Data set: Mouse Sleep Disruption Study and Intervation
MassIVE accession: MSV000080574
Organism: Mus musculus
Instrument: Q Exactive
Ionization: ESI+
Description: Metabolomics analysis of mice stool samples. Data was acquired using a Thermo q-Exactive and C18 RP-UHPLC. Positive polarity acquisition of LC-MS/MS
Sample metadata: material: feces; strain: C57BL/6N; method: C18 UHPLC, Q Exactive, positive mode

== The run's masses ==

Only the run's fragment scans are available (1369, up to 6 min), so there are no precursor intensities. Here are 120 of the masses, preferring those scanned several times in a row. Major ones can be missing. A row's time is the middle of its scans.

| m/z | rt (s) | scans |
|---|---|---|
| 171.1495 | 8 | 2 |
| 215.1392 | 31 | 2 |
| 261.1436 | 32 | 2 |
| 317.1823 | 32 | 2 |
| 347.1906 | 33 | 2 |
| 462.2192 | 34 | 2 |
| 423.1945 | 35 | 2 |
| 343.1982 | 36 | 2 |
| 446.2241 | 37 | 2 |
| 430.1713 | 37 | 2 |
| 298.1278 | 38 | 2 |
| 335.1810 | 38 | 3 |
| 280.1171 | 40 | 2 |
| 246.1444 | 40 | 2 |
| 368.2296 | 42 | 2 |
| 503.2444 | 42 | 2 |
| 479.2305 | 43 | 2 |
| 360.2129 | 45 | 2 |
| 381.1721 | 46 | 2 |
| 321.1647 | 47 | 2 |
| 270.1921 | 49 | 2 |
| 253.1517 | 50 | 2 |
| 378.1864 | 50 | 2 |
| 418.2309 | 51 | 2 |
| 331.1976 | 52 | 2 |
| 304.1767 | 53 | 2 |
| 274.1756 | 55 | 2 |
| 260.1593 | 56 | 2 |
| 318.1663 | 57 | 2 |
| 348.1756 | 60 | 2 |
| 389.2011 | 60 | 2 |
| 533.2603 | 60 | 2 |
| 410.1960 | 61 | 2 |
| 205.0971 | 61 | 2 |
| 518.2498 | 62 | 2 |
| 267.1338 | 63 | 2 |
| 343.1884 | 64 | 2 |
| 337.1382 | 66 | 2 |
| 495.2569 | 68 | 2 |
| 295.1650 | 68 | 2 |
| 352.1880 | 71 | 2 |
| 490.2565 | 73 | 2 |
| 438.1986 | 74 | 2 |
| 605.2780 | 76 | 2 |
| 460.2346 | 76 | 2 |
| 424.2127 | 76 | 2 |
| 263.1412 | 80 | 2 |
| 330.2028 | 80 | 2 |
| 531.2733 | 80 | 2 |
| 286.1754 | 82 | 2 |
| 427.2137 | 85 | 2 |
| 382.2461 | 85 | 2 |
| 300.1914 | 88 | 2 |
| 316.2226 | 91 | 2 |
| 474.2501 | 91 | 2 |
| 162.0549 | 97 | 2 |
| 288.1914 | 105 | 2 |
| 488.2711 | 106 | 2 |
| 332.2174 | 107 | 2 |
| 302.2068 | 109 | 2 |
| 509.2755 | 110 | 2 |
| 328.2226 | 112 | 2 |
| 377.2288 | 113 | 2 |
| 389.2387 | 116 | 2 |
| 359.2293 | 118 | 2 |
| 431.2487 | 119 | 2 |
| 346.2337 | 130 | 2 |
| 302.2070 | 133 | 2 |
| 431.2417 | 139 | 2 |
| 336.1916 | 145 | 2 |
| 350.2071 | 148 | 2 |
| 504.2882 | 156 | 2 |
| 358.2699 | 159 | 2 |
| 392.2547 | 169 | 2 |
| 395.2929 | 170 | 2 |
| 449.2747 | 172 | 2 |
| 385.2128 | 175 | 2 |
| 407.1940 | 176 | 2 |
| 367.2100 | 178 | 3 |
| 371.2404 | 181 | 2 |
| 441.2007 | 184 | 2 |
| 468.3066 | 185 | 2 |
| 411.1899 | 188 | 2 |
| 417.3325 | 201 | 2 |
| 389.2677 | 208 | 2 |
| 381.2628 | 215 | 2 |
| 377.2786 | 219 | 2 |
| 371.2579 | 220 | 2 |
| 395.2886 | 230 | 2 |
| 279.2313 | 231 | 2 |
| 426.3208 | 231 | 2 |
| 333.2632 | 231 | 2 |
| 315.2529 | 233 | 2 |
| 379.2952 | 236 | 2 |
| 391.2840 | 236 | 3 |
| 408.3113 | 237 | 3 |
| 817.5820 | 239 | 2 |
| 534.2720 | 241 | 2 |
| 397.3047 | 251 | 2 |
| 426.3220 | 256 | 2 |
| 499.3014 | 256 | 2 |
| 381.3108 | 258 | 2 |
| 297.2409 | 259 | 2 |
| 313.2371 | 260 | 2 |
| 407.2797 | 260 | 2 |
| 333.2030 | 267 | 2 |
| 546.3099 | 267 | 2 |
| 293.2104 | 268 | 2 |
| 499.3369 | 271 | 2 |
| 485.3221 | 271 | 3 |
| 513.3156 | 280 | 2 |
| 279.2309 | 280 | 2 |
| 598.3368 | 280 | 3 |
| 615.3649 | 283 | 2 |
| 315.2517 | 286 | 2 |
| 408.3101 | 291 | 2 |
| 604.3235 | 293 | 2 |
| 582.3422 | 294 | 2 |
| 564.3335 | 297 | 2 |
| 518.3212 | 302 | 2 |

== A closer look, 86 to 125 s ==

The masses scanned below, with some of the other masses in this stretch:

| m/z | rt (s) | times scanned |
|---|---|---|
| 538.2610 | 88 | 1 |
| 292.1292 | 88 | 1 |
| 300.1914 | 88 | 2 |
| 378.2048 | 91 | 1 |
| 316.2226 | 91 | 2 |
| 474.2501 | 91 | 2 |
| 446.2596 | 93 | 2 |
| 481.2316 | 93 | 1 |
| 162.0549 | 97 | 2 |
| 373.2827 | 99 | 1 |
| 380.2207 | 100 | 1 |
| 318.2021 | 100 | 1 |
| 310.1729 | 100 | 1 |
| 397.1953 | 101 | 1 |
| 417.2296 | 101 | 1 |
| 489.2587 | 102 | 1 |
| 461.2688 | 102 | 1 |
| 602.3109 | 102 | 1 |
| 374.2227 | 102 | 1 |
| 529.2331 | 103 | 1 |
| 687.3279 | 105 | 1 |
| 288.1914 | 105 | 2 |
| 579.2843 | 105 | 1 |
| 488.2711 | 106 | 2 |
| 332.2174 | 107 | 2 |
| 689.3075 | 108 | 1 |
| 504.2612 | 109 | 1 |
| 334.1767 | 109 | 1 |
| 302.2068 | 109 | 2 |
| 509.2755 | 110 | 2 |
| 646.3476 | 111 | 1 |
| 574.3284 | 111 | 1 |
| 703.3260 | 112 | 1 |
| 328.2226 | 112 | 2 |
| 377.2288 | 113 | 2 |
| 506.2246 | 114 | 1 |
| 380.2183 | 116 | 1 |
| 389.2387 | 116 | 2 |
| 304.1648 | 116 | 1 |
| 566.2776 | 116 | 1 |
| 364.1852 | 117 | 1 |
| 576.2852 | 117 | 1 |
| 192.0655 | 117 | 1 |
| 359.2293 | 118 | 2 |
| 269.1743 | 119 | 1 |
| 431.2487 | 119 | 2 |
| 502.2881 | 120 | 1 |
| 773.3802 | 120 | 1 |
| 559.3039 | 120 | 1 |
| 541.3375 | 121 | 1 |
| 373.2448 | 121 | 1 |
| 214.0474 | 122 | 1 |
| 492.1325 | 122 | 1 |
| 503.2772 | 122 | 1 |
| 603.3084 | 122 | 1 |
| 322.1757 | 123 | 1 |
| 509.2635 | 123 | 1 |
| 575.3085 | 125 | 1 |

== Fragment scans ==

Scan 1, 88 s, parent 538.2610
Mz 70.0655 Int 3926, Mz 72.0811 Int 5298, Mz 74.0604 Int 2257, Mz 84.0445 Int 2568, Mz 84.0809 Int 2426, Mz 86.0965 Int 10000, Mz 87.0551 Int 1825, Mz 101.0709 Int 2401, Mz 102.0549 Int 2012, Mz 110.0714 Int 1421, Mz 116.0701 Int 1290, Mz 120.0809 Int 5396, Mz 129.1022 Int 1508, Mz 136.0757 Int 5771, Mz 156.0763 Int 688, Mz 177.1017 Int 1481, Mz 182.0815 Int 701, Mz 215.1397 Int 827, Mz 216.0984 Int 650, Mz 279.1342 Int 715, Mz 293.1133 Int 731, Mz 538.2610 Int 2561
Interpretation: Fragments with one fitting formula: 156.0763 C6H10N3O2+, 116.0701 C5H10NO2+, 102.0549 C4H8NO2+, 101.0709 C4H9N2O+, 87.0551 C3H7N2O+, 86.0965 C5H12N+, 84.0809 C5H10N+, 84.0445 C4H6NO+, 74.0604 C3H8NO+, 72.0811 C4H10N+, 70.0655 C4H8N+.

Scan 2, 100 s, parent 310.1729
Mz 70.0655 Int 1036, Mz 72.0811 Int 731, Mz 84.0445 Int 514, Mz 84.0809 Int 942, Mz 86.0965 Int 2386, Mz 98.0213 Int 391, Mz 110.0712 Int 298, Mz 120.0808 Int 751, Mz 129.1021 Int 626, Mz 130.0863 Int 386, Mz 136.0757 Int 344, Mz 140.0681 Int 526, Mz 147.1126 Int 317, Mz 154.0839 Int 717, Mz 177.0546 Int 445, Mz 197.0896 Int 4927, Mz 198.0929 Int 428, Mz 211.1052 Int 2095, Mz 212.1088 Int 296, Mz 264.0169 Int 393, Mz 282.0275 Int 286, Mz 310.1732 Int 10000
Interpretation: C13H25N3NaO4+; most likely C13H25N3O4 as [M+Na]+. No structure assigned. (p = 0.90).
Peak assignments: 70.0655: C4H8N+; 72.0811: C4H10N+; 84.0445: C4H6NO+; 84.0809: C5H10N+; 86.0965: C5H12N+; 98.0213: C2H5NNaO2+; 110.0712: C5H8N3+; 130.0863: C6H12NO2+; 136.0757: C8H10NO+; 140.0681: C5H11NNaO2+; 147.1126: C6H15N2O2+; 154.0839: C6H13NNaO2+; 197.0896: C7H14N2NaO3+; 211.1052: C8H16N2NaO3+ loss of C5H9NO; 310.1732: C13H25N3NaO4+ (precursor)
Candidates for C13H25N3O4 [M+Na]+, with the chance of each: Ile-Gly-Val, CCC(C)C(N)C(=O)NCC(=O)NC(C(=O)O)C(C)C: 0.13; not listed: 0.87

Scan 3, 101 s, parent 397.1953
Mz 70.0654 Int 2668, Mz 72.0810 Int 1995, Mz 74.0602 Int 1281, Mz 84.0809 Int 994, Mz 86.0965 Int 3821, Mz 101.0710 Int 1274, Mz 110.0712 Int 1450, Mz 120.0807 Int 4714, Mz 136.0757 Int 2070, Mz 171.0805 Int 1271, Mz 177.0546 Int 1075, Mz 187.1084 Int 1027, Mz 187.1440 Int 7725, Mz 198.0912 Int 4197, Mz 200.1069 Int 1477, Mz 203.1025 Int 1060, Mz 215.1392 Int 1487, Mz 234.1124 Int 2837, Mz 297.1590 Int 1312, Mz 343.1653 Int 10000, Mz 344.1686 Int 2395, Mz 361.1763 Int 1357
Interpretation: C19H29N2O7+; most likely C19H28N2O7 as [M+H]+. No structure assigned. A better scan would help confirm this. (p = 0.81).
Peak assignments: 70.0654: C4H8N+; 72.0810: C4H10N+; 74.0602: C3H8NO+; 84.0809: C5H10N+; 86.0965: C5H12N+; 101.0710: C4H9N2O+; 136.0757: C8H10NO+; 171.0805: C12H11O+; 177.0546: C10H9O3+; 187.1084: C8H15N2O3+; 187.1440: C9H19N2O2+; 198.0912: C13H12NO+; 200.1069: C13H14NO+; 203.1025: C8H15N2O4+; 215.1392: C10H19N2O3+; 234.1124: C13H16NO3+; 297.1590: C18H21N2O2+; 343.1653: C19H23N2O4+ loss of 3 H2O; 361.1763: C19H25N2O5+ loss of 2 H2O

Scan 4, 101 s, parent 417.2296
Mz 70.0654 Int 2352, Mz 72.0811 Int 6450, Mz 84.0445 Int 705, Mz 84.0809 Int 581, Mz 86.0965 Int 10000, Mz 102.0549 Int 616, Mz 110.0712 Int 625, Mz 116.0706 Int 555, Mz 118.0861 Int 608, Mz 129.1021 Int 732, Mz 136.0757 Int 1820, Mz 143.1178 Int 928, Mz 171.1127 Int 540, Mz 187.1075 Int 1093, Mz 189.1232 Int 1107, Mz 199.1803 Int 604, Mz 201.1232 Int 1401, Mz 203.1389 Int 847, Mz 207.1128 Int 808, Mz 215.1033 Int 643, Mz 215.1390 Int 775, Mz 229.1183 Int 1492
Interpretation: Fragments with one fitting formula: 118.0861 C5H12NO2+, 116.0706 C5H10NO2+, 102.0549 C4H8NO2+, 86.0965 C5H12N+, 84.0809 C5H10N+, 84.0445 C4H6NO+, 72.0811 C4H10N+, 70.0654 C4H8N+.

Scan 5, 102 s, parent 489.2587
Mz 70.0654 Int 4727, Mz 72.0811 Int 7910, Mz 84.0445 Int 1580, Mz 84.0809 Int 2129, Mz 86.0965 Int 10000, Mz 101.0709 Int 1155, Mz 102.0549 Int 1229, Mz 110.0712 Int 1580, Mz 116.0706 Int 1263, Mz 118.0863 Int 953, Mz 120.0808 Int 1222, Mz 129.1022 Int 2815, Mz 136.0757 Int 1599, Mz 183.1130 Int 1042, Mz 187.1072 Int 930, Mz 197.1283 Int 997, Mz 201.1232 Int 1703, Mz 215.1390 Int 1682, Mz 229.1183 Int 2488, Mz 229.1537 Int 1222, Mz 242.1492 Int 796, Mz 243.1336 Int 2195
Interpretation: C21H37N4O9+; most likely C21H36N4O9 as [M+H]+. No structure assigned. A better scan would help confirm this. (p = 0.79).
Peak assignments: 70.0654: C4H8N+; 72.0811: C4H10N+; 84.0445: C4H6NO+; 84.0809: C5H10N+; 86.0965: C5H12N+; 101.0709: C4H9N2O+; 102.0549: C4H8NO2+; 110.0712: C5H8N3+; 116.0706: C5H10NO2+; 118.0863: C5H12NO2+; 136.0757: C8H10NO+; 183.1130: C9H15N2O2+; 187.1072: C8H15N2O3+; 197.1283: C10H17N2O2+; 201.1232: C9H17N2O3+; 215.1390: C10H19N2O3+; 229.1183: C10H17N2O4+; 229.1537: C11H21N2O3+; 242.1492: C11H20N3O3+; 243.1336: C11H19N2O4+

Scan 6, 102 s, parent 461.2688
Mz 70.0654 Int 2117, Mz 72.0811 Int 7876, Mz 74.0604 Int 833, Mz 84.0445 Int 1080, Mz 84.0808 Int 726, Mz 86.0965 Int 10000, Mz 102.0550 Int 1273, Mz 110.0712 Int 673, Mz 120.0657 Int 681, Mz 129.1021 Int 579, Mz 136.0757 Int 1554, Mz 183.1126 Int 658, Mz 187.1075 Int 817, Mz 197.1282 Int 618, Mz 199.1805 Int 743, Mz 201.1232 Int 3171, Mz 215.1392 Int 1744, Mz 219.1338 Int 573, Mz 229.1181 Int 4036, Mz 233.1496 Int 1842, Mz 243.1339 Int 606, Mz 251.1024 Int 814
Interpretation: Fragments with one fitting formula: 102.0550 C4H8NO2+, 86.0965 C5H12N+, 84.0808 C5H10N+, 84.0445 C4H6NO+, 74.0604 C3H8NO+, 72.0811 C4H10N+, 70.0654 C4H8N+.

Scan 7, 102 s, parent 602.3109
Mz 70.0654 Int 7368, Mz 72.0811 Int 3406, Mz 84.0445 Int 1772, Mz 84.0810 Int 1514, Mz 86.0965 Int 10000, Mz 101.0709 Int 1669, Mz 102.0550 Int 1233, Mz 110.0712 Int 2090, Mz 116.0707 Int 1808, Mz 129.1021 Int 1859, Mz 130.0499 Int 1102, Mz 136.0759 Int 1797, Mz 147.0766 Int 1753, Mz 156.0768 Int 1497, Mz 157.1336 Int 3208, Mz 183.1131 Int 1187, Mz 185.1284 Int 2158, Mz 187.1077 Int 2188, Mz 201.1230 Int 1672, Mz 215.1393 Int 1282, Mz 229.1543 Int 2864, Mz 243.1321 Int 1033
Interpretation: Fragments with one fitting formula: 130.0499 C5H8NO3+, 116.0707 C5H10NO2+, 102.0550 C4H8NO2+, 101.0709 C4H9N2O+, 86.0965 C5H12N+, 84.0810 C5H10N+, 84.0445 C4H6NO+, 72.0811 C4H10N+, 70.0654 C4H8N+.

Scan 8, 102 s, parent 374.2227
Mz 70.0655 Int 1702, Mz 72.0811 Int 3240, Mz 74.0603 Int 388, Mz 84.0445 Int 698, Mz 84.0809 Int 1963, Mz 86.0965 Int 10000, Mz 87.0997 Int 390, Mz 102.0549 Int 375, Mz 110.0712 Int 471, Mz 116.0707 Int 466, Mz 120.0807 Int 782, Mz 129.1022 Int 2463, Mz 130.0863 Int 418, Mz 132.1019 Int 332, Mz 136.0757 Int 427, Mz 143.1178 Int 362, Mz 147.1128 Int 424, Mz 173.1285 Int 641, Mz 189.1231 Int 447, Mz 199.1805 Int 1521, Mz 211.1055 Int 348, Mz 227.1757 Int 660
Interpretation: Fragments with one fitting formula: 86.0965 C5H12N+, 84.0809 C5H10N+, 84.0445 C4H6NO+, 72.0811 C4H10N+, 70.0655 C4H8N+.

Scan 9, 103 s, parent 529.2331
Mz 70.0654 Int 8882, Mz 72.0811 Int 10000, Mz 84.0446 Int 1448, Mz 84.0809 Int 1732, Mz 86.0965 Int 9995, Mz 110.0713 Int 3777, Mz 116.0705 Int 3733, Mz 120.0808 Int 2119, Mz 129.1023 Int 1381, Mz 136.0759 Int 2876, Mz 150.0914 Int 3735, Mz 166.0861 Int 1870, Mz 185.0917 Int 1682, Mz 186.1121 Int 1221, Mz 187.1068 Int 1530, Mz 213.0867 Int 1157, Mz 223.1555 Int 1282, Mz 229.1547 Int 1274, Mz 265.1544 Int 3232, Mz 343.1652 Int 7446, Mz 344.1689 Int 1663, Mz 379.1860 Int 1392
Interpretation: Fragments with one fitting formula: 116.0705 C5H10NO2+, 86.0965 C5H12N+, 84.0809 C5H10N+, 84.0446 C4H6NO+, 72.0811 C4H10N+, 70.0654 C4H8N+.

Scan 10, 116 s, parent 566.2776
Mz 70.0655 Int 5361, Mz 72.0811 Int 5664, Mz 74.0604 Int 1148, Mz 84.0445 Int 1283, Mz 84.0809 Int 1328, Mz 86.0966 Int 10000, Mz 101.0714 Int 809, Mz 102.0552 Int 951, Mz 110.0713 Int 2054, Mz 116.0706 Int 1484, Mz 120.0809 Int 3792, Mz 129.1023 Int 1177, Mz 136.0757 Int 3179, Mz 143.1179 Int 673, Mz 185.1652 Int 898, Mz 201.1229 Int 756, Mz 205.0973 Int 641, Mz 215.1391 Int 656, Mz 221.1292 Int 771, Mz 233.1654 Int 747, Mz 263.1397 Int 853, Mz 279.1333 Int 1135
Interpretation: Fragments with one fitting formula: 116.0706 C5H10NO2+, 102.0552 C4H8NO2+, 101.0714 C4H9N2O+, 86.0966 C5H12N+, 84.0809 C5H10N+, 84.0445 C4H6NO+, 74.0604 C3H8NO+, 72.0811 C4H10N+, 70.0655 C4H8N+.

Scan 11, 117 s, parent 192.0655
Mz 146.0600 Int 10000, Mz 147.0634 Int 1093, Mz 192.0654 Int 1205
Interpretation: [M+H]+ of C10H9NO3; best candidate, uncertain: 5-hydroxyindole-3-acetic acid, O=C(O)Cc1c[nH]c2ccc(O)cc12. (p = 0.52).
Peak assignments: 146.0600: C9H8NO+ loss of CH2O2; 192.0654: C10H10NO3+ (precursor)
Candidates for C10H9NO3 [M+H]+, with the chance of each: 5-hydroxyindole-3-acetic acid, O=C(O)Cc1c[nH]c2ccc(O)cc12: 0.52; (2-oxo-2,3-dihydro-1H-indol-3-yl)acetic acid, O=C(O)CC1C(O)=Nc2ccccc21: 0.04; not listed: 0.44

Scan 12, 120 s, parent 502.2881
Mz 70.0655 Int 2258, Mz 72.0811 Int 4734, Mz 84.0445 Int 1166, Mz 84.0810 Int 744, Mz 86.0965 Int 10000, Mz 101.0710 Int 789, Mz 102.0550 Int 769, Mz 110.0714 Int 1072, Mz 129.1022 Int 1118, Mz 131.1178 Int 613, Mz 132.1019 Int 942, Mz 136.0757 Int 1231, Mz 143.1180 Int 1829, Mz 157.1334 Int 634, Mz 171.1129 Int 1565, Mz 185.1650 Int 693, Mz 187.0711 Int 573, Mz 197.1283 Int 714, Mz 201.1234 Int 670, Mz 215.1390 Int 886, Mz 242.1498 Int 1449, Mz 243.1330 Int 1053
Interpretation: Best ion formula, uncertain: C22H40N5O8+. (p = 0.68).
Peak assignments: 70.0655: C4H8N+; 72.0811: C4H10N+; 84.0445: C4H6NO+; 84.0810: C5H10N+; 86.0965: C5H12N+; 101.0710: C4H9N2O+; 102.0550: C4H8NO2+; 110.0714: C5H8N3+; 131.1178: C6H15N2O+; 132.1019: C6H14NO2+; 136.0757: C8H10NO+; 143.1180: C7H15N2O+; 157.1334: C8H17N2O+; 171.1129: C8H15N2O2+; 185.1650: C10H21N2O+; 187.0711: C7H11N2O4+; 197.1283: C10H17N2O2+; 201.1234: C9H17N2O3+; 215.1390: C10H19N2O3+; 242.1498: C11H20N3O3+; 243.1330: C11H19N2O4+

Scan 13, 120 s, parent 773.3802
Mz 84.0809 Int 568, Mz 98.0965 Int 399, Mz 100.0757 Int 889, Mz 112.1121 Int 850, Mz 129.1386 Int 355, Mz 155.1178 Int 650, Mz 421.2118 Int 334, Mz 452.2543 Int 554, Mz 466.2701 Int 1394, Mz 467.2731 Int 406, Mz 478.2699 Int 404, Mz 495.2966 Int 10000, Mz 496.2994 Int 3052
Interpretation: Fragments with one fitting formula: 112.1121 C7H14N+, 84.0809 C5H10N+.

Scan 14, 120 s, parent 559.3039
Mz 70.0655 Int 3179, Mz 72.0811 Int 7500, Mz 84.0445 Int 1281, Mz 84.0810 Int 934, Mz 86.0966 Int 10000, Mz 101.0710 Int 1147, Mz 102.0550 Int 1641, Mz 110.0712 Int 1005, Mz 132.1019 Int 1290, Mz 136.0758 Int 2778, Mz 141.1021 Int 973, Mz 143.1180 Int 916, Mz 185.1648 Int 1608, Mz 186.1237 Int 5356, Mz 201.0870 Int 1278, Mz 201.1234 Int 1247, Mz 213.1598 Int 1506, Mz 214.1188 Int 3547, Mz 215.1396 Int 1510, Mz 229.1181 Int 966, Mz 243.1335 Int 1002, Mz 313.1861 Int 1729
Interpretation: Best ion formula, uncertain: C24H43N6O9+. A better scan would help confirm this. (p = 0.72).
Peak assignments: 70.0655: C4H8N+; 72.0811: C4H10N+; 84.0445: C4H6NO+; 84.0810: C5H10N+; 86.0966: C5H12N+; 101.0710: C4H9N2O+; 102.0550: C4H8NO2+; 110.0712: C5H8N3+; 132.1019: C6H14NO2+; 136.0758: C8H10NO+; 141.1021: C7H13N2O+; 143.1180: C7H15N2O+; 185.1648: C10H21N2O+; 186.1237: C8H16N3O2+; 201.1234: C9H17N2O3+; 213.1598: C11H21N2O2+; 214.1188: C9H16N3O3+; 215.1396: C10H19N2O3+; 243.1335: C11H19N2O4+

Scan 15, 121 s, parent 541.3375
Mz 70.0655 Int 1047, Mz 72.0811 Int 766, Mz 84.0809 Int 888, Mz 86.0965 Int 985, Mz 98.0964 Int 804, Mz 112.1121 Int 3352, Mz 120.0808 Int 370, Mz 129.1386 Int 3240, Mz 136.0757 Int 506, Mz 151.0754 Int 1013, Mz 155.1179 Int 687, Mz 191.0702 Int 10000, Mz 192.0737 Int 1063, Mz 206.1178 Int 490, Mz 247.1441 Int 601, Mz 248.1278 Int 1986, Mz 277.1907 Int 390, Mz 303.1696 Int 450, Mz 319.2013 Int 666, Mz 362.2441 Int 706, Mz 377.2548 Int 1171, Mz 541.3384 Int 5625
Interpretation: C30H45N4O5+; most likely C30H44N4O5 as [M+H]+. No structure assigned. (p = 0.89).
Peak assignments: 70.0655: C4H8N+; 72.0811: C4H10N+; 84.0809: C5H10N+; 86.0965: C5H12N+; 98.0964: C6H12N+; 112.1121: C7H14N+; 129.1386: C7H17N2+; 136.0757: C8H10NO+; 151.0754: C9H11O2+; 155.1179: C8H15N2O+; 191.0702: C11H11O3+; 206.1178: C12H16NO2+; 247.1441: C14H19N2O2+; 248.1278: C14H18NO3+; 303.1696: C17H23N2O3+; 319.2013: C18H27N2O3+; 362.2441: C20H32N3O3+; 377.2548: C20H33N4O3+; 541.3384: C30H45N4O5+ (precursor)

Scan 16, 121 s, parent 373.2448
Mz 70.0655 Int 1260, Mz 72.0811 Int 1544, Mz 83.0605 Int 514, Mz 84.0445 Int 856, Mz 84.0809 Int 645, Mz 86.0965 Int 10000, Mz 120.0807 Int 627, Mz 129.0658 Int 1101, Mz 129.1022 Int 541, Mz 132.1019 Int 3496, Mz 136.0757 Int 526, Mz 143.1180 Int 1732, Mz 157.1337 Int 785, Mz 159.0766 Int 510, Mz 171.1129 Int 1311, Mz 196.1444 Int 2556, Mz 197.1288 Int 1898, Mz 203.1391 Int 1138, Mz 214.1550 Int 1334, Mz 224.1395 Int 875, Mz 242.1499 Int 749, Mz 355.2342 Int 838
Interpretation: C17H33N4O5+; most likely C17H32N4O5 as [M+H]+. No structure assigned. (p = 0.97).
Peak assignments: 70.0655: C4H8N+; 72.0811: C4H10N+; 83.0605: C4H7N2+; 84.0445: C4H6NO+; 84.0809: C5H10N+; 86.0965: C5H12N+; 129.0658: C5H9N2O2+; 132.1019: C6H14NO2+; 136.0757: C8H10NO+; 143.1180: C7H15N2O+; 157.1337: C8H17N2O+; 159.0766: C6H11N2O3+; 171.1129: C8H15N2O2+; 196.1444: C10H18N3O+; 197.1288: C10H17N2O2+; 203.1391: C9H19N2O3+; 214.1550: C10H20N3O2+; 224.1395: C11H18N3O2+; 242.1499: C11H20N3O3+; 355.2342: C17H31N4O4+ loss of H2O
Candidates for C17H32N4O5 [M+H]+, with the chance of each: Gln-Ile-Leu, CCC(C)C(NC(=O)C(N)CCC(N)=O)C(=O)NC(CC(C)C)C(=O)O: 0.08; Gln-Leu-Ile, CCC(C)C(NC(=O)C(CC(C)C)NC(=O)C(N)CCC(N)=O)C(=O)O: 0.05; Gln-Leu-Leu, CC(C)CC(NC(=O)C(CC(C)C)NC(=O)C(N)CCC(N)=O)C(=O)O: 0.05; not listed: 0.82

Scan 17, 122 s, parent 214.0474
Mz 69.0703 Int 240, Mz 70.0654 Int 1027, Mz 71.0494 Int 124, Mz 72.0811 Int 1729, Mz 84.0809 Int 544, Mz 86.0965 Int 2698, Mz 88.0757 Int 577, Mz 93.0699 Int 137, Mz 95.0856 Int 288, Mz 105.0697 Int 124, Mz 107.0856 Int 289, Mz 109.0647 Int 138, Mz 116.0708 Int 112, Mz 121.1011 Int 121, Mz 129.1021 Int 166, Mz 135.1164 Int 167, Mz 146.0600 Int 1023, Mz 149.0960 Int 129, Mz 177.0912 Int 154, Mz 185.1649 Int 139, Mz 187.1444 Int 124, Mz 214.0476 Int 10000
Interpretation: Comes out with scan 11, and the two masses fit one molecule, C10H9NO3, as [M+H]+ there and [M+Na]+ here. So this ion is probably C10H9NNaO3+.

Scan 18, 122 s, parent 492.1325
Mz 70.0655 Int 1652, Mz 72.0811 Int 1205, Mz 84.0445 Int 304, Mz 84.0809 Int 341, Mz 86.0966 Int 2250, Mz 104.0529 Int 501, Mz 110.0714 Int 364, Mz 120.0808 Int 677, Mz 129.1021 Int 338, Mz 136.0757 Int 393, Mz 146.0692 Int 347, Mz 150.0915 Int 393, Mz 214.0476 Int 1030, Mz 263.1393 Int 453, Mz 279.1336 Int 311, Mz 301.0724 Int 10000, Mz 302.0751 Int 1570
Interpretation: Fragments with one fitting formula: 86.0966 C5H12N+, 72.0811 C4H10N+, 70.0655 C4H8N+.

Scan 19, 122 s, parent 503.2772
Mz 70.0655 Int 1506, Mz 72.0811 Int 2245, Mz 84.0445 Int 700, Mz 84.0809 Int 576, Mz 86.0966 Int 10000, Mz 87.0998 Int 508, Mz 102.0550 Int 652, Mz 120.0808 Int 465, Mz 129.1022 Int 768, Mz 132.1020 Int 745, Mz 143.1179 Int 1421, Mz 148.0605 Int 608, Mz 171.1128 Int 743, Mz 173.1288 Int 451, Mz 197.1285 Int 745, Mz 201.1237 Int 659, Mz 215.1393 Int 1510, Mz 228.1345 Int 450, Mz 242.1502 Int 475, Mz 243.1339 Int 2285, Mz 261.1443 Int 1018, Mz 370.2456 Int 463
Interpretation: Fragments with one fitting formula: 102.0550 C4H8NO2+, 86.0966 C5H12N+, 84.0809 C5H10N+, 84.0445 C4H6NO+, 72.0811 C4H10N+, 70.0655 C4H8N+.

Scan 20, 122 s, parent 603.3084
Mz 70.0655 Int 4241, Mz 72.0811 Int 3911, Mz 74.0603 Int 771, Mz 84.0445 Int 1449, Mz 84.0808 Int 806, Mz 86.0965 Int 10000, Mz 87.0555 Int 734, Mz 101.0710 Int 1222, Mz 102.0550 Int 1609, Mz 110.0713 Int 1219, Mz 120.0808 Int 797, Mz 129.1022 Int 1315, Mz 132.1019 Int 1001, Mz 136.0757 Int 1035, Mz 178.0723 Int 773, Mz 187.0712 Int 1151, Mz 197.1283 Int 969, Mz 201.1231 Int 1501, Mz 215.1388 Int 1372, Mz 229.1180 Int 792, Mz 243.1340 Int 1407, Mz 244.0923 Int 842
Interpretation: Fragments with one fitting formula: 102.0550 C4H8NO2+, 101.0710 C4H9N2O+, 87.0555 C3H7N2O+, 86.0965 C5H12N+, 84.0808 C5H10N+, 84.0445 C4H6NO+, 74.0603 C3H8NO+, 72.0811 C4H10N+, 70.0655 C4H8N+.

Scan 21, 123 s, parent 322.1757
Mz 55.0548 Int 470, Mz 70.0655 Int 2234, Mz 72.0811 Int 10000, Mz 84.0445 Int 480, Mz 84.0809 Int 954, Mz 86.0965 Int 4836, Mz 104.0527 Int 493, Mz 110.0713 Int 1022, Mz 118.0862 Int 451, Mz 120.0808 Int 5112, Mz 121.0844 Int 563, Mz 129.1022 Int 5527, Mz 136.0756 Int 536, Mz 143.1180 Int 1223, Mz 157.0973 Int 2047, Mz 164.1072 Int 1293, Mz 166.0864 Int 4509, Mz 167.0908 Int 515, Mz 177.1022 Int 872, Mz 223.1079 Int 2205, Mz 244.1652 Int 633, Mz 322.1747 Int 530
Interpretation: [M+H]+ of C16H23N3O4; a weak lead is Val-Gly-Phe, CC(C)C(N)C(=O)NCC(=O)NC(Cc1ccccc1)C(=O)O or something close to it. (p = 0.64). Likely class: Polypeptides.
Peak assignments: 55.0548: C4H7+; 70.0655: C4H8N+; 72.0811: C4H10N+; 84.0445: C4H6NO+; 84.0809: C5H10N+; 86.0965: C5H12N+; 110.0713: C5H8N3+; 118.0862: C5H12NO2+; 136.0756: C8H10NO+; 143.1180: C7H15N2O+; 157.0973: C7H13N2O2+; 164.1072: C10H14NO+; 166.0864: C9H12NO2+; 177.1022: C10H13N2O+; 223.1079: C11H15N2O3+ loss of C5H9NO; 322.1747: C16H24N3O4+ (precursor)

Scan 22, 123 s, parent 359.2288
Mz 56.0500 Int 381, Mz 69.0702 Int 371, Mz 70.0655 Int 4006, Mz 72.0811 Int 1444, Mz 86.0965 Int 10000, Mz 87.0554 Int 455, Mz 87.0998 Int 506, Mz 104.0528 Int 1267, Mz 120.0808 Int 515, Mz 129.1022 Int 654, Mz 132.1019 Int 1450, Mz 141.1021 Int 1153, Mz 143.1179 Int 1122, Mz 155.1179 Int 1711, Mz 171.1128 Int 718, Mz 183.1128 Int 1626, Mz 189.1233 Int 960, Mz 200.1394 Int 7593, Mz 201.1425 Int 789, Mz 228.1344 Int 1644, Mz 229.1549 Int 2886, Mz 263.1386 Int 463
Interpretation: [M+H]+ of C16H30N4O5; a weak lead is Asn-Leu-Ile, CCC(C)C(NC(=O)C(CC(C)C)NC(=O)C(N)CC(N)=O)C(=O)O or something close to it. (p = 0.52). Likely class: Polypeptides.
Peak assignments: 70.0655: C4H8N+; 72.0811: C4H10N+; 86.0965: C5H12N+; 87.0554: C3H7N2O+; 132.1019: C6H14NO2+; 141.1021: C7H13N2O+; 143.1179: C7H15N2O+; 155.1179: C8H15N2O+; 171.1128: C8H15N2O2+; 183.1128: C9H15N2O2+; 189.1233: C8H17N2O3+; 200.1394: C9H18N3O2+; 228.1344: C10H18N3O3+; 229.1549: C11H21N2O3+; 263.1386: C14H19N2O3+

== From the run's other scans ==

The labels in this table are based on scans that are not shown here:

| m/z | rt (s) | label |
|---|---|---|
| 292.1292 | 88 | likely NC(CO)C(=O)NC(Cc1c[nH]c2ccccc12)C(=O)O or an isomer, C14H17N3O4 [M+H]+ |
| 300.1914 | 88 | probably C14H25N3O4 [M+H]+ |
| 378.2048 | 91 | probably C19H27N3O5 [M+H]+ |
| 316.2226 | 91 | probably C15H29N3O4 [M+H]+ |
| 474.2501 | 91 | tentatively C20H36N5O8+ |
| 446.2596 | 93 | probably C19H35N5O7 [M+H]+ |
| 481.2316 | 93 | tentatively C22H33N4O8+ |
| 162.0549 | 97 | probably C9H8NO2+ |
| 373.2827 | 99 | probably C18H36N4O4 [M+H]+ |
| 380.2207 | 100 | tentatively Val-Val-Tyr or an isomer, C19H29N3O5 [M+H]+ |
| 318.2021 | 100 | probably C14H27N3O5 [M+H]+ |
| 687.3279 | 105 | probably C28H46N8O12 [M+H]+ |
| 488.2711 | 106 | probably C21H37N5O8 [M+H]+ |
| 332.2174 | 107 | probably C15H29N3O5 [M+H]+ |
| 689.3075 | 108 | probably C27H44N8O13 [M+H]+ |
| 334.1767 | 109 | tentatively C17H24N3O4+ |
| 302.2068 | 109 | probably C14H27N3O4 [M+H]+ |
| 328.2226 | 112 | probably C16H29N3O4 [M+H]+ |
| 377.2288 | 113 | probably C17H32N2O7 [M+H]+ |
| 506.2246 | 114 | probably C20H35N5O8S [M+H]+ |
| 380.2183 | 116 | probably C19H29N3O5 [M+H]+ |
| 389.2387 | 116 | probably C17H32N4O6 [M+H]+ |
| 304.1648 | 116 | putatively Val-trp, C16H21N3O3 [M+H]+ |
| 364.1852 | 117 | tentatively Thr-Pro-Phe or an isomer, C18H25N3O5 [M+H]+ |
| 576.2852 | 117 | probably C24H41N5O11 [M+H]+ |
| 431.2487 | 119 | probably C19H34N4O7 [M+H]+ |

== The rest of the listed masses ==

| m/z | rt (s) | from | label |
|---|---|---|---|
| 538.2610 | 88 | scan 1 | no label |
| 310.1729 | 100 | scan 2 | probably C13H25N3O4 [M+Na]+ |
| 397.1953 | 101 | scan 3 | probably C19H28N2O7 [M+H]+ |
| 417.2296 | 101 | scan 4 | no label |
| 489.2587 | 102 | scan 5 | probably C21H36N4O9 [M+H]+ |
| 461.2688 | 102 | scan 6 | no label |
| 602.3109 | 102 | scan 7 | no label |
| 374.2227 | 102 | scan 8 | no label |
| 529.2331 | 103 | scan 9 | no label |
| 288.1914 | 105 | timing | probably [M+H]+ of the molecule that gives 310.1729 (C13H25N3O4) |
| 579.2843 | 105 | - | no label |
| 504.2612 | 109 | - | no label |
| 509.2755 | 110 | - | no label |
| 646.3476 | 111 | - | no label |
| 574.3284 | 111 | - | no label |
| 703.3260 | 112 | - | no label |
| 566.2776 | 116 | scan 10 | no label |
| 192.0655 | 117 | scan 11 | tentatively 5-hydroxyindole-3-acetic acid, C10H9NO3 [M+H]+ |
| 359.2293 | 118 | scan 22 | tentatively Asn-Leu-Ile or an isomer, C16H30N4O5 [M+H]+ |
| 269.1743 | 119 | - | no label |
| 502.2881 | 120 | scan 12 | tentatively C22H40N5O8+ |
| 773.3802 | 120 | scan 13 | no label |
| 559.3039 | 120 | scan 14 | tentatively C24H43N6O9+ |
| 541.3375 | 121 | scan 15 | probably C30H44N4O5 [M+H]+ |
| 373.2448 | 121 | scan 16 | probably C17H32N4O5 [M+H]+ |
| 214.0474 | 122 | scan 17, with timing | probably [M+Na]+ of the molecule that gives 192.0655 (tentatively 5-hydroxyindole-3-acetic acid) |
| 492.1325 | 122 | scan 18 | no label |
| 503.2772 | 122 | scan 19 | no label |
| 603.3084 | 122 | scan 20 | no label |
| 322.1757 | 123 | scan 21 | tentatively Val-Gly-Phe or an isomer, C16H23N3O4 [M+H]+ |
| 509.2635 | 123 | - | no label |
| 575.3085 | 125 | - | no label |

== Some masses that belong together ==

- At 100 s, 2 masses probably come from one molecule, C13H25N3O4: 310.1729 [M+Na]+ and 288.1914 [M+H]+.
- At 117 s, 2 masses probably come from one molecule, tentatively 5-hydroxyindole-3-acetic acid (C10H9NO3): 192.0655 [M+H]+ and 214.0474 [M+Na]+.